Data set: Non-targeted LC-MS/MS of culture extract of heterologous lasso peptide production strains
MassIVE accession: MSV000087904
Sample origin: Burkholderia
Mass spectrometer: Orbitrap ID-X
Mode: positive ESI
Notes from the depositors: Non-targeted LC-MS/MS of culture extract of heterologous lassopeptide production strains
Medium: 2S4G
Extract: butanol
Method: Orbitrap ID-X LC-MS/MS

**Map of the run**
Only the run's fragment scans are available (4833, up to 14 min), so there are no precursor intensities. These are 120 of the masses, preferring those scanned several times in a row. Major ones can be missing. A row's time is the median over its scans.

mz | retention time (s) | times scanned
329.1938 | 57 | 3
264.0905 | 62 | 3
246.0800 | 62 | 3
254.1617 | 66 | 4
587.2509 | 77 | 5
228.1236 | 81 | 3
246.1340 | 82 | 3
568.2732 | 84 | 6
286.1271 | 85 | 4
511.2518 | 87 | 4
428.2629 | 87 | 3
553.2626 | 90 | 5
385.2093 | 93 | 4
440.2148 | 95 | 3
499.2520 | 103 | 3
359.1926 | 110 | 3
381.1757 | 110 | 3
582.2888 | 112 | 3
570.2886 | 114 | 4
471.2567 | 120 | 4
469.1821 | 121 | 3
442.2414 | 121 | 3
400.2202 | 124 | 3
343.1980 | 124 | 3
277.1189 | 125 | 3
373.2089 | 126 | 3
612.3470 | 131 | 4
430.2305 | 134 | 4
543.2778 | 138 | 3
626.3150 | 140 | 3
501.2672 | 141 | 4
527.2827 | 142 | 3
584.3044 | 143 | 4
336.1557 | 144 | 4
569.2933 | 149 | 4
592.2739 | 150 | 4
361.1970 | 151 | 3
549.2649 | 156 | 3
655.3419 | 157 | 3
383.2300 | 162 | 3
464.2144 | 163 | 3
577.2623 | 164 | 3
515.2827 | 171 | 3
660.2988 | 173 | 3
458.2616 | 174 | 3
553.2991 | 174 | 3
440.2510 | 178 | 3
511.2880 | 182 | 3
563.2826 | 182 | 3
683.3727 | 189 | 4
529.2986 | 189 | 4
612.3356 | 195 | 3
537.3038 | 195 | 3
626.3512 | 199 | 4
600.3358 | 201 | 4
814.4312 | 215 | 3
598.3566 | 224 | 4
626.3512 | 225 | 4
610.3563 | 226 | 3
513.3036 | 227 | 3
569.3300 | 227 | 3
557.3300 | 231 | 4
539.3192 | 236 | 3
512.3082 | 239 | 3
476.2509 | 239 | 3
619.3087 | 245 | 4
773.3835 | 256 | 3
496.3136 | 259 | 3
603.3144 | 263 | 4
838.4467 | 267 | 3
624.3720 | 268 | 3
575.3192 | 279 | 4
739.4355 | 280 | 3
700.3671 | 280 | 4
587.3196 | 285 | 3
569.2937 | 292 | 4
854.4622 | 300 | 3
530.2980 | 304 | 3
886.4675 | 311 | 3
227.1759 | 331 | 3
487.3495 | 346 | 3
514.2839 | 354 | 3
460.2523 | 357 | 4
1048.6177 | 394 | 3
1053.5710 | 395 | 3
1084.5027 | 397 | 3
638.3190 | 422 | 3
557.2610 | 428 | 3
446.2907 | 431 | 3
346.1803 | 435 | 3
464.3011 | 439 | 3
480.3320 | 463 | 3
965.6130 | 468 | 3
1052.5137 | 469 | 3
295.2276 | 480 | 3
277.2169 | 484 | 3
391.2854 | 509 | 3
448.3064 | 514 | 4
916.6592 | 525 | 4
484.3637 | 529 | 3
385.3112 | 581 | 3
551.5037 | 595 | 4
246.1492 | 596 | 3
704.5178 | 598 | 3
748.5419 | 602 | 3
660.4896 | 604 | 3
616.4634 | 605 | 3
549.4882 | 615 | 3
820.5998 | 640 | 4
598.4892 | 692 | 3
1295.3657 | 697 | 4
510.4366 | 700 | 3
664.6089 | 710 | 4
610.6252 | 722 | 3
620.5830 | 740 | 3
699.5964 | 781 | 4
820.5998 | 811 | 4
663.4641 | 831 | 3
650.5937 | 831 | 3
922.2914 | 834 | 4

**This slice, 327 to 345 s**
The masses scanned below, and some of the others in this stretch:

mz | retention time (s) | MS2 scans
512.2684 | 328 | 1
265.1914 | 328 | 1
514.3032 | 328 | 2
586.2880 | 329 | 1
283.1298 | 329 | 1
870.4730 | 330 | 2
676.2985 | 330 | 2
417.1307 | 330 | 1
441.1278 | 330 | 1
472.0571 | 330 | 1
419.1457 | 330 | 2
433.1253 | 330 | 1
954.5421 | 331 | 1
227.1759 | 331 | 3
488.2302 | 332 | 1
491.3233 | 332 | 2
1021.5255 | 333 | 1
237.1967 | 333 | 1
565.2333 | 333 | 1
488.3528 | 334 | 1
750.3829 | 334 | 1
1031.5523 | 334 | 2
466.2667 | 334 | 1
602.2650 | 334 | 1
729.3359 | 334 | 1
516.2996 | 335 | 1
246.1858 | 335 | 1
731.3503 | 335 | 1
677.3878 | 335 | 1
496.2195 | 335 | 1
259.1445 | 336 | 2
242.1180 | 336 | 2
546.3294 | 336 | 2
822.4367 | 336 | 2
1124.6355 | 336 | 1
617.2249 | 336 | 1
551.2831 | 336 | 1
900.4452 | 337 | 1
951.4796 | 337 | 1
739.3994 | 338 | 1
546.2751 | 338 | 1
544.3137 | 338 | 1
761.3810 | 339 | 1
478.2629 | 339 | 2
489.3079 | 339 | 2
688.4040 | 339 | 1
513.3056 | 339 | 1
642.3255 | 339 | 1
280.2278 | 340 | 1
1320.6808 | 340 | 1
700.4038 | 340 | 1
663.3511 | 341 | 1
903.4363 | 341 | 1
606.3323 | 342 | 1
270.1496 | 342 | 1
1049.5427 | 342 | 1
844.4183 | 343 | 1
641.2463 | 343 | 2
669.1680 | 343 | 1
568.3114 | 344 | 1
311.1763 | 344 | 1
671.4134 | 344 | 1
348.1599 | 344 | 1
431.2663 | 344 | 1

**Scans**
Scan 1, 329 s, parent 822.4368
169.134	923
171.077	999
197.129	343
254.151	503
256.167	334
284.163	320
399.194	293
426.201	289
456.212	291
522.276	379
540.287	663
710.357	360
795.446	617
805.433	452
Ion C37H60N9O12+, likely [M+H]+ of C37H59N9O12; structure open. This scan alone may not settle the call.
Assigned peaks:
169.134 C9H17N2O+
171.077 C7H11N2O3+
197.129 C10H17N2O2+
254.151 C14H22O4+•
540.287 C21H42N5O11+
710.357 C31H50N8O11+•
805.433 C37H59N9O11+•

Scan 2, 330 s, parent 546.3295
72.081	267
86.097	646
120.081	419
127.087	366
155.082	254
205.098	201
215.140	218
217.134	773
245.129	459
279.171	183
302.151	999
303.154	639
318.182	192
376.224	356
Tentative composition C28H44N5O6+.
Assigned peaks:
72.081 C4H10N+
86.097 C5H12N+
120.081 C8H10N+
127.087 C6H11N2O+
155.082 C7H11N2O2+
205.098 C11H13N2O2+
215.140 C10H19N2O3+
217.134 C13H17N2O+
245.129 C14H17N2O2+
279.171 C15H23N2O3+
302.151 C16H20N3O3+
303.154 C11H21N5O5+•
318.182 C17H24N3O3+
376.224 C20H30N3O4+

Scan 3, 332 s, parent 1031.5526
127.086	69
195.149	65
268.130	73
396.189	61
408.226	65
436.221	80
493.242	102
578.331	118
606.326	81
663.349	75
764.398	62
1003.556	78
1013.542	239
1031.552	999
Precursor loses H2O to 1013.542, CO to 1003.556. Fragments with one fitting formula: 127.086 C6H11N2O+. Formula: undetermined. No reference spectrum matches.

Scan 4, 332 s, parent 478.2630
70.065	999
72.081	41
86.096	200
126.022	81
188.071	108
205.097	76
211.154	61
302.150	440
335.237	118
Ranked ion formulas (unconfirmed): C26H40NO5S+, score 0.90. The first would be C26H39NO5S as [M+H]+. Assuming C26H40NO5S+: fragment formulas: 335.237 C24H31O+, 188.071 C11H10NO2+, 126.022 C2H8NO3S+, 86.096 C5H12N+, 72.081 C4H10N+, 70.065 C4H8N+. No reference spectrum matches.

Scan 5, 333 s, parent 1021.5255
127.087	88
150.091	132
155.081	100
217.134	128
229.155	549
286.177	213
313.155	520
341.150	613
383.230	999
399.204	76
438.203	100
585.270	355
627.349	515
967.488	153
Fragments with one fitting formula: 155.081 C7H11N2O2+, 150.091 C9H12NO+, 127.087 C6H11N2O+. Formula: undetermined. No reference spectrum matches.

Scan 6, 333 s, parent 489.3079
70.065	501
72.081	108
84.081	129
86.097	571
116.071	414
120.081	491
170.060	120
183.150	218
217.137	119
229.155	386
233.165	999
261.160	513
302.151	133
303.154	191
Ion C26H41N4O5+, likely [M+H]+ of C26H40N4O5; structure open.
Assigned peaks:
70.065 C4H8N+
72.081 C4H10N+
84.081 C5H10N+
86.097 C5H12N+
116.071 C5H10NO2+
120.081 C8H10N+
170.060 C11H8NO+
183.150 C10H19N2O+
229.155 C11H21N2O3+
233.165 C14H21N2O+
261.160 C15H21N2O2+
302.151 C16H20N3O3+

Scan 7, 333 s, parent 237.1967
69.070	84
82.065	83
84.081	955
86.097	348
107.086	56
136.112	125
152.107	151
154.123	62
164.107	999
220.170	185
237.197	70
Ion C14H25N2O+, likely [M+H]+ of C14H24N2O; structure open.
Assigned peaks:
69.070 C5H9+
82.065 C5H8N+
84.081 C5H10N+
86.097 C5H12N+
107.086 C8H11+
136.112 C9H14N+
152.107 C9H14NO+
154.123 C9H16NO+
164.107 C10H14NO+
220.170 C14H22NO+
237.197 C14H25N2O+ (precursor)

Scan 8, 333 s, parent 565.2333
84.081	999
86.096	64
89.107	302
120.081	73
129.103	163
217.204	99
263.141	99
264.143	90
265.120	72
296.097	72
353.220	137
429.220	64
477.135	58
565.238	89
Fragments with one fitting formula: 129.103 C6H13N2O+, 120.081 C8H10N+, 89.107 C4H13N2+, 86.096 C5H12N+, 84.081 C5H10N+. Commonly read as 84.081 (lysine or pipecolate immonium), though other structures fit. Formula: undetermined. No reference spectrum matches.

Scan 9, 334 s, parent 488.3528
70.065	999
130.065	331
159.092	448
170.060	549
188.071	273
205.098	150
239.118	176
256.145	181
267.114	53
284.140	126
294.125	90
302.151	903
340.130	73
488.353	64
Fragments with one fitting formula: 159.092 C10H11N2+, 130.065 C9H8N+, 70.065 C4H8N+. Commonly read as 159.092 (tryptophan immonium), 130.065 (indole methylene), 70.065 (proline immonium), though other structures fit. Formula: undetermined. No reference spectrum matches.

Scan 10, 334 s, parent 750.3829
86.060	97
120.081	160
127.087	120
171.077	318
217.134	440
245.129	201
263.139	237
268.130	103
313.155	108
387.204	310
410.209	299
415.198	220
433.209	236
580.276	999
Tentative composition C38H52N7O9+.
Assigned peaks:
86.060 C4H8NO+
120.081 C8H10N+
127.087 C6H11N2O+
171.077 C7H11N2O3+
217.134 C13H17N2O+
245.129 C14H17N2O2+
263.139 C14H19N2O3+
313.155 C18H21N2O3+
387.204 C20H27N4O4+
415.198 C21H27N4O5+
433.209 C21H29N4O6+
580.276 C30H38N5O7+

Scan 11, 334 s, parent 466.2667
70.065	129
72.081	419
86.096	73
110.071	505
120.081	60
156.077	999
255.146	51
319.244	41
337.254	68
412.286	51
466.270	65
Ion C22H36N5O6+, likely [M+H]+ of C22H35N5O6; structure open.
Assigned peaks:
70.065 C4H8N+
72.081 C4H10N+
86.096 C5H12N+
110.071 C5H8N3+
120.081 C8H10N+
156.077 C6H10N3O2+
255.146 C11H19N4O3+
466.270 C22H36N5O6+ (precursor)

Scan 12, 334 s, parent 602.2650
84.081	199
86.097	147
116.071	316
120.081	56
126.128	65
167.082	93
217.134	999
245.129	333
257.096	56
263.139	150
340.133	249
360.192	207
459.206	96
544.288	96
Ion C29H40N5O7S+, likely [M+H]+ of C29H39N5O7S; structure open.
Assigned peaks:
84.081 C5H10N+
86.097 C5H12N+
116.071 C5H10NO2+
120.081 C8H10N+
126.128 C8H16N+
167.082 C8H11N2O2+
217.134 C13H17N2O+
245.129 C14H17N2O2+
263.139 C14H19N2O3+
340.133 C15H22N3O4S+
459.206 C23H31N4O4S+
Possible structures for C29H39N5O7S [M+H]+ (probability):
CSCCC(NC(=O)C1CCC(=O)N1)C(=O)N1CCCC1C(=O)NC(Cc1ccccc1)C(=O)N1CCCC1C(=O)O (in silico), p=0.22
none of these, p=0.78

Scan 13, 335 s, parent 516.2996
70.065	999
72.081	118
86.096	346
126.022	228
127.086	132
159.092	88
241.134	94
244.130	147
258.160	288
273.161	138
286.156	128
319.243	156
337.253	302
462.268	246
Tentative composition C27H40N5O5+. What was isolated is the M+2 isotope of that ion.

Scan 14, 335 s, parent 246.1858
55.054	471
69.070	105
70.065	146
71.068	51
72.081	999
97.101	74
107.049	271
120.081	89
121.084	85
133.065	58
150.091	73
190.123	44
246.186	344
Ion formula C16H24NO+; adduct and structure open.
Assigned peaks:
55.054 C4H7+
69.070 C5H9+
70.065 C4H8N+
72.081 C4H10N+
97.101 C7H13+
107.049 C7H7O+
120.081 C8H10N+
133.065 C9H9O+
150.091 C9H12NO+
190.123 C12H16NO+
246.186 C16H24NO+ (precursor)

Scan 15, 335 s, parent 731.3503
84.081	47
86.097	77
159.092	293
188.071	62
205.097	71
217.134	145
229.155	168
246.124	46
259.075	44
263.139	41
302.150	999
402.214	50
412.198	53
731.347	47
Fragments with one fitting formula: 159.092 C10H11N2+, 86.097 C5H12N+. Commonly read as 159.092 (tryptophan immonium), though other structures fit. Formula: undetermined. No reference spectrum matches.

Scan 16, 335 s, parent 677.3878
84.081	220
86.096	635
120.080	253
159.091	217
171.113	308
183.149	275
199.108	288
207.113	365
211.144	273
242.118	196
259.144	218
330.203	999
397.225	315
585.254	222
Tentative composition C33H53N6O9+. This spectrum alone may not be enough to confirm it.
Assigned peaks:
84.081 C5H10N+
86.096 C5H12N+
120.080 C8H10N+
159.091 C10H11N2+
171.113 C8H15N2O2+
183.149 C10H19N2O+
199.108 C9H15N2O3+
207.113 C11H15N2O2+
211.144 C11H19N2O2+
242.118 C15H16NO2+
259.144 C15H19N2O2+
330.203 C15H28N3O5+

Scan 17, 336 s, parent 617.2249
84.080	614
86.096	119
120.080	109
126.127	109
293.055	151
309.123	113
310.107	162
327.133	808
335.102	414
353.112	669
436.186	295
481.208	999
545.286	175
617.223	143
C31H28F3N8O3+ fits the precursor's mass; [M+H]+ of C31H27F3N8O3. Structure not assigned.
Assigned peaks:
84.080 C5H10N+
86.096 C5H12N+
120.080 C8H10N+
126.127 C8H16N+
293.055 C9H6FN8O3+
310.107 C11H13FN7O3+
327.133 C11H16FN8O3+
335.102 C12H12FN8O3+
353.112 C25H15F2+
481.208 C24H24F3N8+
617.223 C31H28F3N8O3+ (precursor)

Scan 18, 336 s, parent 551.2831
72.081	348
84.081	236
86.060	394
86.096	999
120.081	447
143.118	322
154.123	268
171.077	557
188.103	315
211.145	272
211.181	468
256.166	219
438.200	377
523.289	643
Ion C25H39N6O8+, likely [M+H]+ of C25H38N6O8; structure open. Class: Carboxylic acids and derivatives.
Assigned peaks:
72.081 C4H10N+
84.081 C5H10N+
86.060 C4H8NO+
86.096 C5H12N+
120.081 C8H10N+
143.118 C7H15N2O+
154.123 C9H16NO+
171.077 C7H11N2O3+
188.103 C7H14N3O3+
211.145 C11H19N2O2+
211.181 C12H23N2O+
256.166 C12H22N3O3+
523.289 C24H39N6O7+

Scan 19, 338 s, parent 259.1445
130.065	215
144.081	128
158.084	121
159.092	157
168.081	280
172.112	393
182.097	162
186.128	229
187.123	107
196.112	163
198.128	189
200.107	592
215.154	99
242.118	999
Ion formula C15H19N2O2+; adduct and structure open.
Assigned peaks:
130.065 C9H8N+
144.081 C10H10N+
158.084 C10H10N2+•
159.092 C10H11N2+
168.081 C12H10N+
172.112 C12H14N+
182.097 C13H12N+
186.128 C13H16N+
187.123 C12H15N2+
196.112 C14H14N+
198.128 C14H16N+
200.107 C13H14NO+
215.154 C14H19N2+
242.118 C15H16NO2+

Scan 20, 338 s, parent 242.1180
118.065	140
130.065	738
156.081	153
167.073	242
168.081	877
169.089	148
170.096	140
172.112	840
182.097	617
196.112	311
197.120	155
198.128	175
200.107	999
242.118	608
Ion formula C15H16NO2+; adduct and structure open.
Assigned peaks:
118.065 C8H8N+
130.065 C9H8N+
156.081 C11H10N+
167.073 C12H9N+•
168.081 C12H10N+
169.089 C12H11N+•
170.096 C12H12N+
172.112 C12H14N+
182.097 C13H12N+
196.112 C14H14N+
197.120 C14H15N+•
198.128 C14H16N+
200.107 C13H14NO+
242.118 C15H16NO2+ (precursor)

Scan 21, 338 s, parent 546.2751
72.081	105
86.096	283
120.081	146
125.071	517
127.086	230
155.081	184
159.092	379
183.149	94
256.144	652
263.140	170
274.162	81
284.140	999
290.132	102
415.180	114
Ion C27H40N5O5S+, likely [M+H]+ of C27H39N5O5S; structure open. Class: Polypeptides.
Assigned peaks:
72.081 C4H10N+
86.096 C5H12N+
120.081 C8H10N+
125.071 C6H9N2O+
127.086 C6H11N2O+
155.081 C7H11N2O2+
159.092 C10H11N2+
183.149 C10H19N2O+
263.140 C14H19N2O3+
274.162 C17H24NS+
290.132 C15H20N3OS+
415.180 C21H27N4O3S+

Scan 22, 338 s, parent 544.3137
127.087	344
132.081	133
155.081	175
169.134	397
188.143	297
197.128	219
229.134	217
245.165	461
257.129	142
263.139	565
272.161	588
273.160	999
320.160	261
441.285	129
Ion C28H42N5O6+, likely [M+H]+ of C28H41N5O6; structure open. Class: Carboxylic acids and derivatives.
Assigned peaks:
127.087 C6H11N2O+
132.081 C9H10N+
155.081 C7H11N2O2+
169.134 C9H17N2O+
188.143 C13H18N+
197.128 C10H17N2O2+
229.134 C14H17N2O+
245.165 C15H21N2O+
257.129 C15H17N2O2+
263.139 C14H19N2O3+
272.161 C12H22N3O4+
273.160 C16H21N2O2+
320.160 C16H22N3O4+
441.285 C25H37N4O3+

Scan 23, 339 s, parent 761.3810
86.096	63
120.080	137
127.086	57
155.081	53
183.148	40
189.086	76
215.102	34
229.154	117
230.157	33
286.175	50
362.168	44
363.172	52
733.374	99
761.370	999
Fragments with one fitting formula: 86.096 C5H12N+. Commonly read as 86.096 (leucine or isoleucine immonium), though other structures fit. Formula: undetermined. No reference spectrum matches.

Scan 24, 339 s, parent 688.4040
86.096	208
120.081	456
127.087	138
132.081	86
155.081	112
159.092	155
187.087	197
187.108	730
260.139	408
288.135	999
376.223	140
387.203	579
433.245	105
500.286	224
Ion C34H54N7O8+, likely [M+H]+ of C34H53N7O8; structure open.
Assigned peaks:
86.096 C5H12N+
120.081 C8H10N+
127.087 C6H11N2O+
132.081 C9H10N+
155.081 C7H11N2O2+
159.092 C10H11N2+
187.087 C11H11N2O+
187.108 C8H15N2O3+
260.139 C14H18N3O2+
288.135 C15H18N3O3+
387.203 C20H27N4O4+
433.245 C22H33N4O5+
500.286 C26H38N5O5+

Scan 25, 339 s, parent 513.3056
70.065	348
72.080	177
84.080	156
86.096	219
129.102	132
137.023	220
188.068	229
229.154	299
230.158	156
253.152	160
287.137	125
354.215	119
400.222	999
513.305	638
Ion C26H42N4NaO5+, likely [M+Na]+ of C26H42N4O5; structure open.
Assigned peaks:
70.065 C4H8N+
72.080 C4H10N+
84.080 C5H10N+
86.096 C5H12N+
129.102 C6H13N2O+
137.023 C7H5O3+
188.068 C9H11NNaO2+
229.154 C11H21N2O3+
253.152 C11H22N2NaO3+
287.137 C14H20N2NaO3+
354.215 C19H29N3NaO2+
400.222 C20H31N3NaO4+
513.305 C26H42N4NaO5+ (precursor)

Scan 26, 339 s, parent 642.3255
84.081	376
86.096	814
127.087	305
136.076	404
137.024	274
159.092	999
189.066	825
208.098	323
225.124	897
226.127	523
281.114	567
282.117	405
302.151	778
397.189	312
Fragments with one fitting formula: 159.092 C10H11N2+, 136.076 C8H10NO+, 127.087 C6H11N2O+, 86.096 C5H12N+, 84.081 C5H10N+. Commonly read as 159.092 (tryptophan immonium), 136.076 (tyrosine immonium), 86.096 (leucine or isoleucine immonium), though other structures fit. Formula: undetermined. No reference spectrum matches.

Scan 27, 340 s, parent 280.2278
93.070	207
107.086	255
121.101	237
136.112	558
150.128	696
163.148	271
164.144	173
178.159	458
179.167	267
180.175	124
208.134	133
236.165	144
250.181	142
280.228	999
Tentative composition C17H30NO2+.
Assigned peaks:
93.070 C7H9+
107.086 C8H11+
121.101 C9H13+
136.112 C9H14N+
150.128 C10H16N+
163.148 C12H19+
164.144 C11H18N+
178.159 C12H20N+
180.175 C12H22N+
208.134 C12H18NO2+
236.165 C14H22NO2+
250.181 C15H24NO2+
280.228 C17H30NO2+ (precursor)

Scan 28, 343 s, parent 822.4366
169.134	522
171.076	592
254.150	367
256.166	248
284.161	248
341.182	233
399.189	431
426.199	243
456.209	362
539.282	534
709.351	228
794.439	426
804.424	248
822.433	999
Precursor loses H2O to 804.424, CO to 794.439. Fragments with one fitting formula: 171.076 C7H11N2O3+, 169.134 C9H17N2O+. Formula: undetermined. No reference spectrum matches.

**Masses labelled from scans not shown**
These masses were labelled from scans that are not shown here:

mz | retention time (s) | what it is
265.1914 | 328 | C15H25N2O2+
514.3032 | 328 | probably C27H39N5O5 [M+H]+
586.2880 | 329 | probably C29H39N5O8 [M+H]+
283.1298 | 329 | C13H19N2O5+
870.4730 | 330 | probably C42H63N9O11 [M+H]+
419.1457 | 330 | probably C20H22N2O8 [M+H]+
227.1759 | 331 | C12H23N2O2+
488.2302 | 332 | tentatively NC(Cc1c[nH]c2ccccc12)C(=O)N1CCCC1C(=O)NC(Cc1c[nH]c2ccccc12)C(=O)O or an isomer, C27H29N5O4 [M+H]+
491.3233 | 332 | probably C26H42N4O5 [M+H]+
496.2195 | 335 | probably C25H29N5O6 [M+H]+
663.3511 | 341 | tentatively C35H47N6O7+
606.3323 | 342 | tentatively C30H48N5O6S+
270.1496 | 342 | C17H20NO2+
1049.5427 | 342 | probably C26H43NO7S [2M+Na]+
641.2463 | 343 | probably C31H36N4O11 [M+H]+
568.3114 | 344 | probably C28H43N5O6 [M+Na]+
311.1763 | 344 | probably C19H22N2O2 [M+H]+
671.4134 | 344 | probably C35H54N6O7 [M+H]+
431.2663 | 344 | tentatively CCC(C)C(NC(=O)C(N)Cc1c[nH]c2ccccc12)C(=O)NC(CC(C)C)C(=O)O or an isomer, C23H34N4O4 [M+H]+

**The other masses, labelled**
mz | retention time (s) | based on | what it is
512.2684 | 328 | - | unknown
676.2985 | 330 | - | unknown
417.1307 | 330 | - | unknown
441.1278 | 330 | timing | probably [M+Na]+ of the molecule that gives 419.1457 (C20H22N2O8)
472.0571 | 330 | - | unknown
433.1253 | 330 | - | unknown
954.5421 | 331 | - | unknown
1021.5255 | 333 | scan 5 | unknown
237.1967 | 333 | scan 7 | probably C14H24N2O [M+H]+
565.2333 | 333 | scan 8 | unknown
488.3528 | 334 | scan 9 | unknown
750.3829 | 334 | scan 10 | tentatively C38H52N7O9+
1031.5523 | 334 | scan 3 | unknown
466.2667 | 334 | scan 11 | probably C22H35N5O6 [M+H]+
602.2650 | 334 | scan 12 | probably C29H39N5O7S [M+H]+
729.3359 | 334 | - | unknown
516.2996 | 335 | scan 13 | perhaps an isotope peak of C27H40N5O5+
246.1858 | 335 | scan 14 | C16H24NO+
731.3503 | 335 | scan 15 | unknown
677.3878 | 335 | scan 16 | tentatively C33H53N6O9+
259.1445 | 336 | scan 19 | C15H19N2O2+
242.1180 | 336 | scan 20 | C15H16NO2+
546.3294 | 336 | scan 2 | tentatively C28H44N5O6+
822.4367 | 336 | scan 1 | probably C37H59N9O12 [M+H]+
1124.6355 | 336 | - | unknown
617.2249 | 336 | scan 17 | probably C31H27F3N8O3 [M+H]+
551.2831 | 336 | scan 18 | probably C25H38N6O8 [M+H]+
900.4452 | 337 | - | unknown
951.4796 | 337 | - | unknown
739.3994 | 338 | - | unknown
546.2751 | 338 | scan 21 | probably C27H39N5O5S [M+H]+
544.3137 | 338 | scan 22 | probably C28H41N5O6 [M+H]+
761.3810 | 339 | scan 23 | unknown
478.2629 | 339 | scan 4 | unknown
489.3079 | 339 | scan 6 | probably C26H40N4O5 [M+H]+
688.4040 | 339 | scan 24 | probably C34H53N7O8 [M+H]+
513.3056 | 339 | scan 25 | probably C26H42N4O5 [M+Na]+
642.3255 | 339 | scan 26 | unknown
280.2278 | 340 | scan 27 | tentatively C17H30NO2+
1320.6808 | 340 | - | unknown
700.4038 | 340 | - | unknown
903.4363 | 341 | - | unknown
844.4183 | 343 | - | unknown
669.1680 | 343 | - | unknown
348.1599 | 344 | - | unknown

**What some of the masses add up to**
- At 330 s, 2 masses probably come from one molecule, C20H22N2O8: 419.1457 [M+H]+ and 441.1278 [M+Na]+.